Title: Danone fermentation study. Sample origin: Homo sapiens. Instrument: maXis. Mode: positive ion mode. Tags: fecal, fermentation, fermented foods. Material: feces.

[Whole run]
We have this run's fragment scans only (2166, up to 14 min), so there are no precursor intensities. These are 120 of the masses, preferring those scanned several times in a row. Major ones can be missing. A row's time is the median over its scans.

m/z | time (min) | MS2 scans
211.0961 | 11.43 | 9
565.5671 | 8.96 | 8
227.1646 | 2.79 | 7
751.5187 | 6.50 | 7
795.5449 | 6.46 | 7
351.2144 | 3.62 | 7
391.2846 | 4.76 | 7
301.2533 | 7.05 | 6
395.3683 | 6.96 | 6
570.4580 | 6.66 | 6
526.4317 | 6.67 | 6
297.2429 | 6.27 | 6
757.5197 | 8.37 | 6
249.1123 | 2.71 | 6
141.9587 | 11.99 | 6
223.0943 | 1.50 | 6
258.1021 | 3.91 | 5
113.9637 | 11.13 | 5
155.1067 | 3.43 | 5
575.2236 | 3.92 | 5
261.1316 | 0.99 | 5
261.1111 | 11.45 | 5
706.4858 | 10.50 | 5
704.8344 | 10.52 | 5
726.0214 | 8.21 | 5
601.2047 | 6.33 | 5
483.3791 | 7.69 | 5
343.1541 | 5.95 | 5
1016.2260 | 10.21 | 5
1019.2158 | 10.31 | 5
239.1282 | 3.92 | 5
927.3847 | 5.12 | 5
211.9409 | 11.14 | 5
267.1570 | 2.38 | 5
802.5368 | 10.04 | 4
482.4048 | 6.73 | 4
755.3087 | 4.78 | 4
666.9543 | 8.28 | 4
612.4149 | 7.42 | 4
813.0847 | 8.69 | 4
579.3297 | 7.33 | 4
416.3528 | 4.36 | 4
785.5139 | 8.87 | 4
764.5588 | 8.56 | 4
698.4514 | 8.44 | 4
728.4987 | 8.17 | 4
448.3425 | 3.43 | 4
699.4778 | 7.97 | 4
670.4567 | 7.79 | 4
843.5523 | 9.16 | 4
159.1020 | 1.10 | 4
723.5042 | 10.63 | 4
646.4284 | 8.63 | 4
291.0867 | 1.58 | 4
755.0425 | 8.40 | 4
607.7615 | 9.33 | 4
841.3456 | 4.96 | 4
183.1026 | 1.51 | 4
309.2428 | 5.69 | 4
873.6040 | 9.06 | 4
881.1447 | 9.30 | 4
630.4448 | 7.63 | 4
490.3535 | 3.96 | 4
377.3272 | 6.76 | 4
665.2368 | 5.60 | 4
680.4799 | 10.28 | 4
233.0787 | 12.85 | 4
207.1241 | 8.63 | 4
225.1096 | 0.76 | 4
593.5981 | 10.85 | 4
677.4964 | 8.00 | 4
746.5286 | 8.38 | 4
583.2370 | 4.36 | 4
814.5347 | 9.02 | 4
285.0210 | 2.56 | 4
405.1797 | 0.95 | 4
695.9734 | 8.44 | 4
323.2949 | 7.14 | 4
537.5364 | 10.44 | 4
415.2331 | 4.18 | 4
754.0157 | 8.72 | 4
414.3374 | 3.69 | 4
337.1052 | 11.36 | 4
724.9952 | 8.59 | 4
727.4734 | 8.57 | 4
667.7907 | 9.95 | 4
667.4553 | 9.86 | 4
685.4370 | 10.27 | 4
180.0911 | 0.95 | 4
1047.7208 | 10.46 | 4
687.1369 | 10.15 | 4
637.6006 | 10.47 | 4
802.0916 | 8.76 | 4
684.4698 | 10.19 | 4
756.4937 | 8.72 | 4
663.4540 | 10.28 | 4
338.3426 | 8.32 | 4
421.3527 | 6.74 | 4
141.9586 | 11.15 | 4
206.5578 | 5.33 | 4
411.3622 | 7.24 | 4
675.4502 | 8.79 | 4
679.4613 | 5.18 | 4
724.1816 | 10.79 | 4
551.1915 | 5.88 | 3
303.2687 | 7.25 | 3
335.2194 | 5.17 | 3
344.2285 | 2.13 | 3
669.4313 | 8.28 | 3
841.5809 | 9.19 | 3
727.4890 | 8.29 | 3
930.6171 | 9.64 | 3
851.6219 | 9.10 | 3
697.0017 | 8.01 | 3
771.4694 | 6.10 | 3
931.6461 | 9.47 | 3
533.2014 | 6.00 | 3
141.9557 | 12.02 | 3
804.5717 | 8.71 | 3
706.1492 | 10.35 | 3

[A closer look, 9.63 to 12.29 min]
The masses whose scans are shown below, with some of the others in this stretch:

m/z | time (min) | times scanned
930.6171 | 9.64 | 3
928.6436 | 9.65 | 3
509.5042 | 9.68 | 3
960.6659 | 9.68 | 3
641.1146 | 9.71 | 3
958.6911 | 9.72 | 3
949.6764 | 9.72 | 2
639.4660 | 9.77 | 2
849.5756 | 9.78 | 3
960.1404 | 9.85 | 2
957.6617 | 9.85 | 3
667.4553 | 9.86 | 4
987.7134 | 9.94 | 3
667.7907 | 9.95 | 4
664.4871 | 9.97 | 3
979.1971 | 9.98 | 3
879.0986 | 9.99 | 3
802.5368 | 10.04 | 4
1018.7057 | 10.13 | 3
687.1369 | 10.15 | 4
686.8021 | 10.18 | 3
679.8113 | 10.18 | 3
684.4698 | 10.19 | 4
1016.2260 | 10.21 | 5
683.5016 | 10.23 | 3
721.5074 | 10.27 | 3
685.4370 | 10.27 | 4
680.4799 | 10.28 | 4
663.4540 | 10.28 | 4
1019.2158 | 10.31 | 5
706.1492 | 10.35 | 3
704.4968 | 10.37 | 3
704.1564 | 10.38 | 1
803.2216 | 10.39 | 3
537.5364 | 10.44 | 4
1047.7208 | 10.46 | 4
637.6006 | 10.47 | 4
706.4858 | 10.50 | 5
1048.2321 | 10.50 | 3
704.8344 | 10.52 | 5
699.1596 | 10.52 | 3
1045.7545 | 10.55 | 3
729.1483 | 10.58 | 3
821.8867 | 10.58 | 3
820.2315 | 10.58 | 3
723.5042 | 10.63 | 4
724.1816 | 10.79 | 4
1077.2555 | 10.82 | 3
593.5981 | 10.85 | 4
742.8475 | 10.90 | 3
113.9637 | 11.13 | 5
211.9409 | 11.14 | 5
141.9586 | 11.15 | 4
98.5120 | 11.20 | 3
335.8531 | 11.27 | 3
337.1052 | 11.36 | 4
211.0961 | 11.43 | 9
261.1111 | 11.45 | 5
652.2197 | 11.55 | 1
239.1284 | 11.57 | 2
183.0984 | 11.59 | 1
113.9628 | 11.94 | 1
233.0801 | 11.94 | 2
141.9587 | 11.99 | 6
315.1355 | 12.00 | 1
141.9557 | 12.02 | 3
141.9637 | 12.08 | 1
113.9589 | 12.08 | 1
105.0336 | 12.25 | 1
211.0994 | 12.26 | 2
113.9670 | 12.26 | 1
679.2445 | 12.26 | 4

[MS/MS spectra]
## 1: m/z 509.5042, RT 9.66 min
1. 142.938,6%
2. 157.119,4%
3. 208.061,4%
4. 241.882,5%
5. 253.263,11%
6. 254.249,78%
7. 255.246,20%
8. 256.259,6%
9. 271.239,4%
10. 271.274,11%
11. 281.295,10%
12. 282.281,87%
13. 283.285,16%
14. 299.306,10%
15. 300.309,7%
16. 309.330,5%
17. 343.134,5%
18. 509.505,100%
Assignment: Ion formula C32H65N2O2+; adduct and structure open. A better scan would help confirm this.

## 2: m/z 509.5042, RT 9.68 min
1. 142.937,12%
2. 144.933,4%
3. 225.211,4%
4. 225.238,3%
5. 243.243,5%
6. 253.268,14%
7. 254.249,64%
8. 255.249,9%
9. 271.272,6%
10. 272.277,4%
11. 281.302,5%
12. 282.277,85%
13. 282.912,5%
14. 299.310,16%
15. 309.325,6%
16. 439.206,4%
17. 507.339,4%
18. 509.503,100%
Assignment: Ion formula C32H65N2O2+; adduct and structure open. A better scan would help confirm this.

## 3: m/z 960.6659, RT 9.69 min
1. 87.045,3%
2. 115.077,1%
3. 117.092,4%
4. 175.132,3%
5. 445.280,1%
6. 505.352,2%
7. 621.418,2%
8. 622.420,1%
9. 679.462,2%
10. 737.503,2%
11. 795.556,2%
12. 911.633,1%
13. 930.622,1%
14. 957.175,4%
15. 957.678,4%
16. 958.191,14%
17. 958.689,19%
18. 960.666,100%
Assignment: Fragments with one fitting formula: 117.092 C6H13O2+, 87.045 C4H7O2+. No formula scored well. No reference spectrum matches.

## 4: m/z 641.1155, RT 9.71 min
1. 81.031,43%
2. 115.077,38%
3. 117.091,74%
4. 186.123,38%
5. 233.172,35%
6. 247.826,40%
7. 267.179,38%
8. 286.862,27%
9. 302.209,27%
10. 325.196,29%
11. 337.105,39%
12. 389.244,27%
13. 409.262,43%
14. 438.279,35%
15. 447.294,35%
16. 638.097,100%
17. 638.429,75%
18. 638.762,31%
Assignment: Tentative composition C30H25O16+. A better scan would help confirm this. Some main peaks are unassigned, so the spectrum may be mixed.

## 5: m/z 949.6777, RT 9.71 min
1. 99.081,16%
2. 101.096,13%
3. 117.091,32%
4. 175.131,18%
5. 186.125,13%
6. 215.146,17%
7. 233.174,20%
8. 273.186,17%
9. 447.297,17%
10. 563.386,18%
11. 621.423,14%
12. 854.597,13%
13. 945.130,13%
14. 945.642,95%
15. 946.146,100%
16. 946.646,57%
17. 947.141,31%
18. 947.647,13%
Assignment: Fragments with one fitting formula: 99.081 C6H11O+. No formula scored well. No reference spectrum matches.

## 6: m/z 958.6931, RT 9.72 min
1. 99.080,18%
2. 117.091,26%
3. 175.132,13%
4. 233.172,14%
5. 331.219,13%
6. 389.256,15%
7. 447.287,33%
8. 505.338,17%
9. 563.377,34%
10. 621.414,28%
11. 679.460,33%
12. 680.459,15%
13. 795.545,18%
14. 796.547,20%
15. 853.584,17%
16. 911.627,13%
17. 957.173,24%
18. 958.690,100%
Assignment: Fragments with one fitting formula: 117.091 C6H13O2+. No formula scored well. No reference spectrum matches.

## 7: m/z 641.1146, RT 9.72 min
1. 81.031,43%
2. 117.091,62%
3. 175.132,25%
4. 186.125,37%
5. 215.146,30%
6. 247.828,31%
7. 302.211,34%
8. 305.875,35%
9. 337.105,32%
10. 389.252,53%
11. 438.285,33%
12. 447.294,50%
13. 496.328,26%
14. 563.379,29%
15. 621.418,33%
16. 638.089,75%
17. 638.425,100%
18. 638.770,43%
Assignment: Tentative composition C30H25O16+. A better scan would help confirm this. Some main peaks are unassigned, so the spectrum may be mixed.

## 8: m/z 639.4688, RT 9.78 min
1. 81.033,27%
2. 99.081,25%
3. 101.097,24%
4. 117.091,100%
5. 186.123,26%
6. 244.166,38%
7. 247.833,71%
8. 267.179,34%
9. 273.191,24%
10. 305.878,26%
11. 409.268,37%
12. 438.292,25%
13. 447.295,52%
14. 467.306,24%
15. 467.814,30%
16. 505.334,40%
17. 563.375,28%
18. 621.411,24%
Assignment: Fragments with one fitting formula: 117.091 C6H13O2+, 99.081 C6H11O+. No formula scored well. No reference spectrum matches.

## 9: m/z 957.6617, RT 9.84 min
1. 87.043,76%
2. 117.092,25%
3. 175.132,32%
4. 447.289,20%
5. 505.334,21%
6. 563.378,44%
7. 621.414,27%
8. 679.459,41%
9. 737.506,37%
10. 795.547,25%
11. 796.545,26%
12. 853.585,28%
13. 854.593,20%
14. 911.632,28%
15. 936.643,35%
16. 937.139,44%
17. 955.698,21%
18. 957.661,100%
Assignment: Fragments with one fitting formula: 87.043 C4H7O2+. No formula scored well. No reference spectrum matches.

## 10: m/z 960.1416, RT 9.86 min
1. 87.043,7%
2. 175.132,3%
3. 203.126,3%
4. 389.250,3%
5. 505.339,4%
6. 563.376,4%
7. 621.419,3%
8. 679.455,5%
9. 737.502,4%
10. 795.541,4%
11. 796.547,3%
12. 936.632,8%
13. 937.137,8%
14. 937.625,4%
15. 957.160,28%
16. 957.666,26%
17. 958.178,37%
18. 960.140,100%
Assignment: Fragments with one fitting formula: 87.043 C4H7O2+. No formula scored well. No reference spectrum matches.

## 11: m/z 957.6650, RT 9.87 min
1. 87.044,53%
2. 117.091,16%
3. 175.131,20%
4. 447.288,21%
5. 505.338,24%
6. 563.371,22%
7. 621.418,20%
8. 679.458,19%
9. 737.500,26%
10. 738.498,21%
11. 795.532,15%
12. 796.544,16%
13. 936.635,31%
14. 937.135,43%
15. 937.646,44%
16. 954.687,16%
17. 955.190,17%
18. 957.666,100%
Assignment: Fragments with one fitting formula: 117.091 C6H13O2+, 87.044 C4H7O2+. No formula scored well. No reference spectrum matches.

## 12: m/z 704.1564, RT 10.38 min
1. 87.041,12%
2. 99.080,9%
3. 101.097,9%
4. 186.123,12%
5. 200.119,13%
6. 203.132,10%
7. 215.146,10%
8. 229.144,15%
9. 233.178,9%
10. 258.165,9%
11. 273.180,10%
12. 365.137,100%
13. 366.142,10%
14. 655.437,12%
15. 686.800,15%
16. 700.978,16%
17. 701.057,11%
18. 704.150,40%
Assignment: Formula only (level 4): C28H31F2N3O14S, [M+H]+.

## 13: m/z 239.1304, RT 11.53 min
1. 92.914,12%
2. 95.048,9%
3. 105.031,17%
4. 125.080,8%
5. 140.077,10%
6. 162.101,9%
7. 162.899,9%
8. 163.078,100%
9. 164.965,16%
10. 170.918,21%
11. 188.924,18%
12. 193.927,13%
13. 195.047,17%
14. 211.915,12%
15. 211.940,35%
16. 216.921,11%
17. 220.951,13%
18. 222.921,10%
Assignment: No formula scored well. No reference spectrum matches.

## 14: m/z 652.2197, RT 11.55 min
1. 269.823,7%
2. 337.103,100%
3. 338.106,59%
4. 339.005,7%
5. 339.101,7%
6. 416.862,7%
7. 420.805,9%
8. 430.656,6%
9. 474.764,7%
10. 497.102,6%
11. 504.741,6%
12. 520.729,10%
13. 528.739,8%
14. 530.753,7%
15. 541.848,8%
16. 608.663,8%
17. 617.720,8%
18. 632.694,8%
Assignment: Tentative composition C36H36NaO10+. The selected precursor is its M+1 isotope peak.

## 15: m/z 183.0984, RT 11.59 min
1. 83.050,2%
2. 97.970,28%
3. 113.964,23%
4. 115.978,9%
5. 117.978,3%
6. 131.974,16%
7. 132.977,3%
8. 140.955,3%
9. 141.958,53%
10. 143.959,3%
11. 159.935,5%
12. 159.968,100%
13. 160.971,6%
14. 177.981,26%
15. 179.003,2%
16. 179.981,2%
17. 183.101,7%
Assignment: Likely inorganic or metal-containing ion.

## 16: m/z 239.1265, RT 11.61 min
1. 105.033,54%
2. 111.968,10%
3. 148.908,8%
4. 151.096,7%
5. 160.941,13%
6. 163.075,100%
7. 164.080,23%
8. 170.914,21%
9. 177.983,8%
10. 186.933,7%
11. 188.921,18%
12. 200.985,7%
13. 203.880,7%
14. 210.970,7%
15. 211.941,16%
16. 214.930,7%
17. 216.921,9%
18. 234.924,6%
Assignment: C13H19O4+; most likely C13H18O4 as [M+H]+. No structure assigned. A better scan would help confirm this.
Candidates for C13H18O4 [M+H]+, with the chance of each: 1-(2-hydroxypropoxy)propan-2-yl benzoate, CC(O)COCC(C)OC(=O)c1ccccc1, p=25% | 1-(1-hydroxypropan-2-yloxy)propan-2-yl benzoate, CC(CO)OCC(C)OC(=O)c1ccccc1, p=6% | something else, p=69%

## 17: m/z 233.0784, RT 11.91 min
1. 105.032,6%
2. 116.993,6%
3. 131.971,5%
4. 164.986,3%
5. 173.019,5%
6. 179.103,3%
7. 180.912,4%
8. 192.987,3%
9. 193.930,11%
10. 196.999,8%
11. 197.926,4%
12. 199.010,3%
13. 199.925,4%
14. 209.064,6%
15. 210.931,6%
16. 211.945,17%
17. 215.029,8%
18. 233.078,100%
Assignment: Tentative composition C11H14NaO4+. A better scan would help confirm this.

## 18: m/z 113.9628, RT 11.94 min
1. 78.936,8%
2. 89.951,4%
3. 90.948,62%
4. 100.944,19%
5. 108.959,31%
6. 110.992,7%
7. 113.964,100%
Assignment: Likely inorganic or metal-containing ion.

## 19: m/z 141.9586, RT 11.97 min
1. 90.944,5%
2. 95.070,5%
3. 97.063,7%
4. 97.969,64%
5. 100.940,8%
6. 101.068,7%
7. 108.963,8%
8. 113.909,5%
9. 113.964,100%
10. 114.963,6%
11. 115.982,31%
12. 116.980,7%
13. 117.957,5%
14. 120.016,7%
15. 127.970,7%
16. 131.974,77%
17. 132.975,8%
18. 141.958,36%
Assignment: Likely inorganic or metal-containing ion.

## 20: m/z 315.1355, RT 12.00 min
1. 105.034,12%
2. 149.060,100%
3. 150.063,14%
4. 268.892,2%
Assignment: Formula candidates: C17H19N2O4+, score 0.11. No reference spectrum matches.

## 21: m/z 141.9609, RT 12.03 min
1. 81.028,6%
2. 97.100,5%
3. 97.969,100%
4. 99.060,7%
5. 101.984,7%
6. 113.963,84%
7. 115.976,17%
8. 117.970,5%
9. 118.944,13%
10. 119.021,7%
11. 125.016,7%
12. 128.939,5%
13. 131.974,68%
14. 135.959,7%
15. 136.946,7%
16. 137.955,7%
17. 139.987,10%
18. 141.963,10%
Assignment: Likely inorganic or metal-containing ion.

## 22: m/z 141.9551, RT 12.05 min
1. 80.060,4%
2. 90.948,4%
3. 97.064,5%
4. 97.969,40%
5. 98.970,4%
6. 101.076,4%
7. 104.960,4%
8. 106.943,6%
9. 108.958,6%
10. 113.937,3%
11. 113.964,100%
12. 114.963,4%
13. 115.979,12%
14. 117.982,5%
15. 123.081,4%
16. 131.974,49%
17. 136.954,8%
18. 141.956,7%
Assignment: Likely inorganic or metal-containing ion.

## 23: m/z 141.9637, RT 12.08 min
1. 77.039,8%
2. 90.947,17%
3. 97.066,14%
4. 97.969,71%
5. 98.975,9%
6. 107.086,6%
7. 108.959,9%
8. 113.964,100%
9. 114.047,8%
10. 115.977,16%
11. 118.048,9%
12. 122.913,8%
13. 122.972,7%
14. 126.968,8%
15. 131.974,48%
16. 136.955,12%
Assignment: Likely inorganic or metal-containing ion.

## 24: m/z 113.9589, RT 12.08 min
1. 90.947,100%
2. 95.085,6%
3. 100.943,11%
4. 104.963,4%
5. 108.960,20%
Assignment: Likely inorganic or metal-containing ion. A better scan would help confirm this.

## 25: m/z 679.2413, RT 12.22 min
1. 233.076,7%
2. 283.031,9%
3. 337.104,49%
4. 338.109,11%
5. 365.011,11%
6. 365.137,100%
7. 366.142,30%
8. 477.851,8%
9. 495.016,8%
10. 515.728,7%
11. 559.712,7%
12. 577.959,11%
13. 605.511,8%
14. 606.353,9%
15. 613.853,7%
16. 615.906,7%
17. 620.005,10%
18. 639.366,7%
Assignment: C35H35N8O5S+; most likely C35H34N8O5S as [M+H]+. No structure assigned. A better scan would help confirm this.
Candidates for C35H34N8O5S [M+H]+, with the chance of each: [C-]#[N+]C(=Cc1cc2c(s1)-c1ccc(N(C)CCOC(=O)NCc3ccc(COc4nc(N)nc5nc[nH]c45)cc3)cc1C2(C)C)C(=O)OC, p=28% | COC(=O)C(C#N)=Cc1cc2c(s1)-c1ccc(N(C)CCOC(=O)NCc3ccc(COc4nc(N)nc5nc[nH]c45)cc3)cc1C2(C)C, p=15% | something else, p=57%

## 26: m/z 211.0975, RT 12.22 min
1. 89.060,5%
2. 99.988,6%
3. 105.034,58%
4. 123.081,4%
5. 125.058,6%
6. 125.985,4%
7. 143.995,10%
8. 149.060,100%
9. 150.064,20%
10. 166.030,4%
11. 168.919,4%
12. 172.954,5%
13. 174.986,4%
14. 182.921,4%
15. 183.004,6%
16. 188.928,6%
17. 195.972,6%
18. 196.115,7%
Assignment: [M+H]+ of C11H14O4, probably 2-(2-Hydroxyethoxy)ethyl benzoate, O=C(OCCOCCO)c1ccccc1. Class: Benzene and substituted derivatives. A better scan would help confirm this.
Candidates for C11H14O4 [M+H]+, with the chance of each: 2-(2-Hydroxyethoxy)ethyl benzoate, O=C(OCCOCCO)c1ccccc1, p=71% | something else, p=29%

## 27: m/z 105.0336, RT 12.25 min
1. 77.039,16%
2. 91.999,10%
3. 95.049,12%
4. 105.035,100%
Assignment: Neutral losses: CO to 77.039. Tentative composition C7H5O+.

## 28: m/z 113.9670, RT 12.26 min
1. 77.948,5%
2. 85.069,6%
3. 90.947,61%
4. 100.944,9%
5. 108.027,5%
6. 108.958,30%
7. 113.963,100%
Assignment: Likely inorganic or metal-containing ion. A better scan would help confirm this.

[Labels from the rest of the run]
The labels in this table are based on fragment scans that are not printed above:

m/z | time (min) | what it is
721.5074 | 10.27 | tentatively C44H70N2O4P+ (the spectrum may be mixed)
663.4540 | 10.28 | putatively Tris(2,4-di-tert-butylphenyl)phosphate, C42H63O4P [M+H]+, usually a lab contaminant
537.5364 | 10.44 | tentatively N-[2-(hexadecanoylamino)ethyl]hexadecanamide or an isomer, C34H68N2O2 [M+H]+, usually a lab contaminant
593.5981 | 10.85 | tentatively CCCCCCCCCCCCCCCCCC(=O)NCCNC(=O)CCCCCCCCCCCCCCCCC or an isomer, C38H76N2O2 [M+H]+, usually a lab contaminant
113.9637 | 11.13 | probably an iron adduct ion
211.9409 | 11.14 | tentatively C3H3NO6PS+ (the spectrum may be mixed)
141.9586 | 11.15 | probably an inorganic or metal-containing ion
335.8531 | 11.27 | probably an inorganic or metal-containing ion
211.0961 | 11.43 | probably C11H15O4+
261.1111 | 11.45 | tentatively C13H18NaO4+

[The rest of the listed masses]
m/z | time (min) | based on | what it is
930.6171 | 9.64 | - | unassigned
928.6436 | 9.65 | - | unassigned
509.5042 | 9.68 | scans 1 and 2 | probably C32H65N2O2+
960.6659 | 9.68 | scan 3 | unassigned
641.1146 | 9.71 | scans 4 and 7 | tentatively C30H25O16+ (the spectrum may be mixed)
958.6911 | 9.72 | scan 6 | unassigned
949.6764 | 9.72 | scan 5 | unassigned
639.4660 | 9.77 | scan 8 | unassigned
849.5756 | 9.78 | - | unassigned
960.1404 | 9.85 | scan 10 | unassigned
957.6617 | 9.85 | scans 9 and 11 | unassigned
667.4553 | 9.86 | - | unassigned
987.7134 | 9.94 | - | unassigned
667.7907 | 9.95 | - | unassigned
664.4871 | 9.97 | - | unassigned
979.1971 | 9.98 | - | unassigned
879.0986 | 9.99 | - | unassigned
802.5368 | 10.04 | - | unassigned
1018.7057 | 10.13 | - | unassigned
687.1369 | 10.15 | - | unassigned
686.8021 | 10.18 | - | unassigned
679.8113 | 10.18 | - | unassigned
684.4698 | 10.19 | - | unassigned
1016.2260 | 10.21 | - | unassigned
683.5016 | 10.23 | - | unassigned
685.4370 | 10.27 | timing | probably [M+Na]+ of the molecule that gives 663.4540 (putatively Tris(2,4-di-tert-butylphenyl)phosphate), usually a lab contaminant
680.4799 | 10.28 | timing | probably [M+NH4]+ of the molecule that gives 663.4540 (putatively Tris(2,4-di-tert-butylphenyl)phosphate), usually a lab contaminant
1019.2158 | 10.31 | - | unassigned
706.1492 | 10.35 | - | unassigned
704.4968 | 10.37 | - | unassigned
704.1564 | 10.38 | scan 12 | probably C28H31F2N3O14S [M+H]+
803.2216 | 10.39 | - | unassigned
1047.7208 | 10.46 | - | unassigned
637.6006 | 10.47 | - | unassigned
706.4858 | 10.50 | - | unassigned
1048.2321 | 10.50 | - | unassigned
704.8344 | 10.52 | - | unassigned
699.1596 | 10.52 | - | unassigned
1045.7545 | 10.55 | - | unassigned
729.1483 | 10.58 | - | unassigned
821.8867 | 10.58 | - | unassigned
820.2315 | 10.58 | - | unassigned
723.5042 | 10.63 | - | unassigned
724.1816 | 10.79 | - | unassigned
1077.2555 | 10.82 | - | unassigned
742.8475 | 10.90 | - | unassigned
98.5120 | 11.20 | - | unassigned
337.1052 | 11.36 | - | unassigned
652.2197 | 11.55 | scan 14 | perhaps an isotope peak of C36H36NaO10+
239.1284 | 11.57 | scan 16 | probably C13H18O4 [M+H]+
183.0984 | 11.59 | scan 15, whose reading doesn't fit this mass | unassigned
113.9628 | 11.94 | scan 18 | probably an inorganic or metal-containing ion
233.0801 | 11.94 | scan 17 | tentatively C11H14NaO4+
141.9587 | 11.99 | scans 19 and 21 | probably an inorganic or metal-containing ion
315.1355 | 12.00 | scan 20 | unassigned
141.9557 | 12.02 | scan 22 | probably an inorganic or metal-containing ion
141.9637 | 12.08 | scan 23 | probably an inorganic or metal-containing ion
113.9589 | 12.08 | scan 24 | probably an inorganic or metal-containing ion
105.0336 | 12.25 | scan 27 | tentatively C7H5O+
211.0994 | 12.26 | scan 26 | likely 2-(2-Hydroxyethoxy)ethyl benzoate, C11H14O4 [M+H]+, usually a lab contaminant
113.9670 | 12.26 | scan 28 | probably an inorganic or metal-containing ion
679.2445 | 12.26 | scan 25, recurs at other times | probably C35H34N8O5S [M+H]+ (perhaps background, or a peak's tail)

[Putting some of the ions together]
- At 10.28 min, 3 masses probably come from one molecule, putatively Tris(2,4-di-tert-butylphenyl)phosphate (C42H63O4P), usually a lab contaminant: 663.4540 [M+H]+, 685.4370 [M+Na]+ and 680.4799 [M+NH4]+.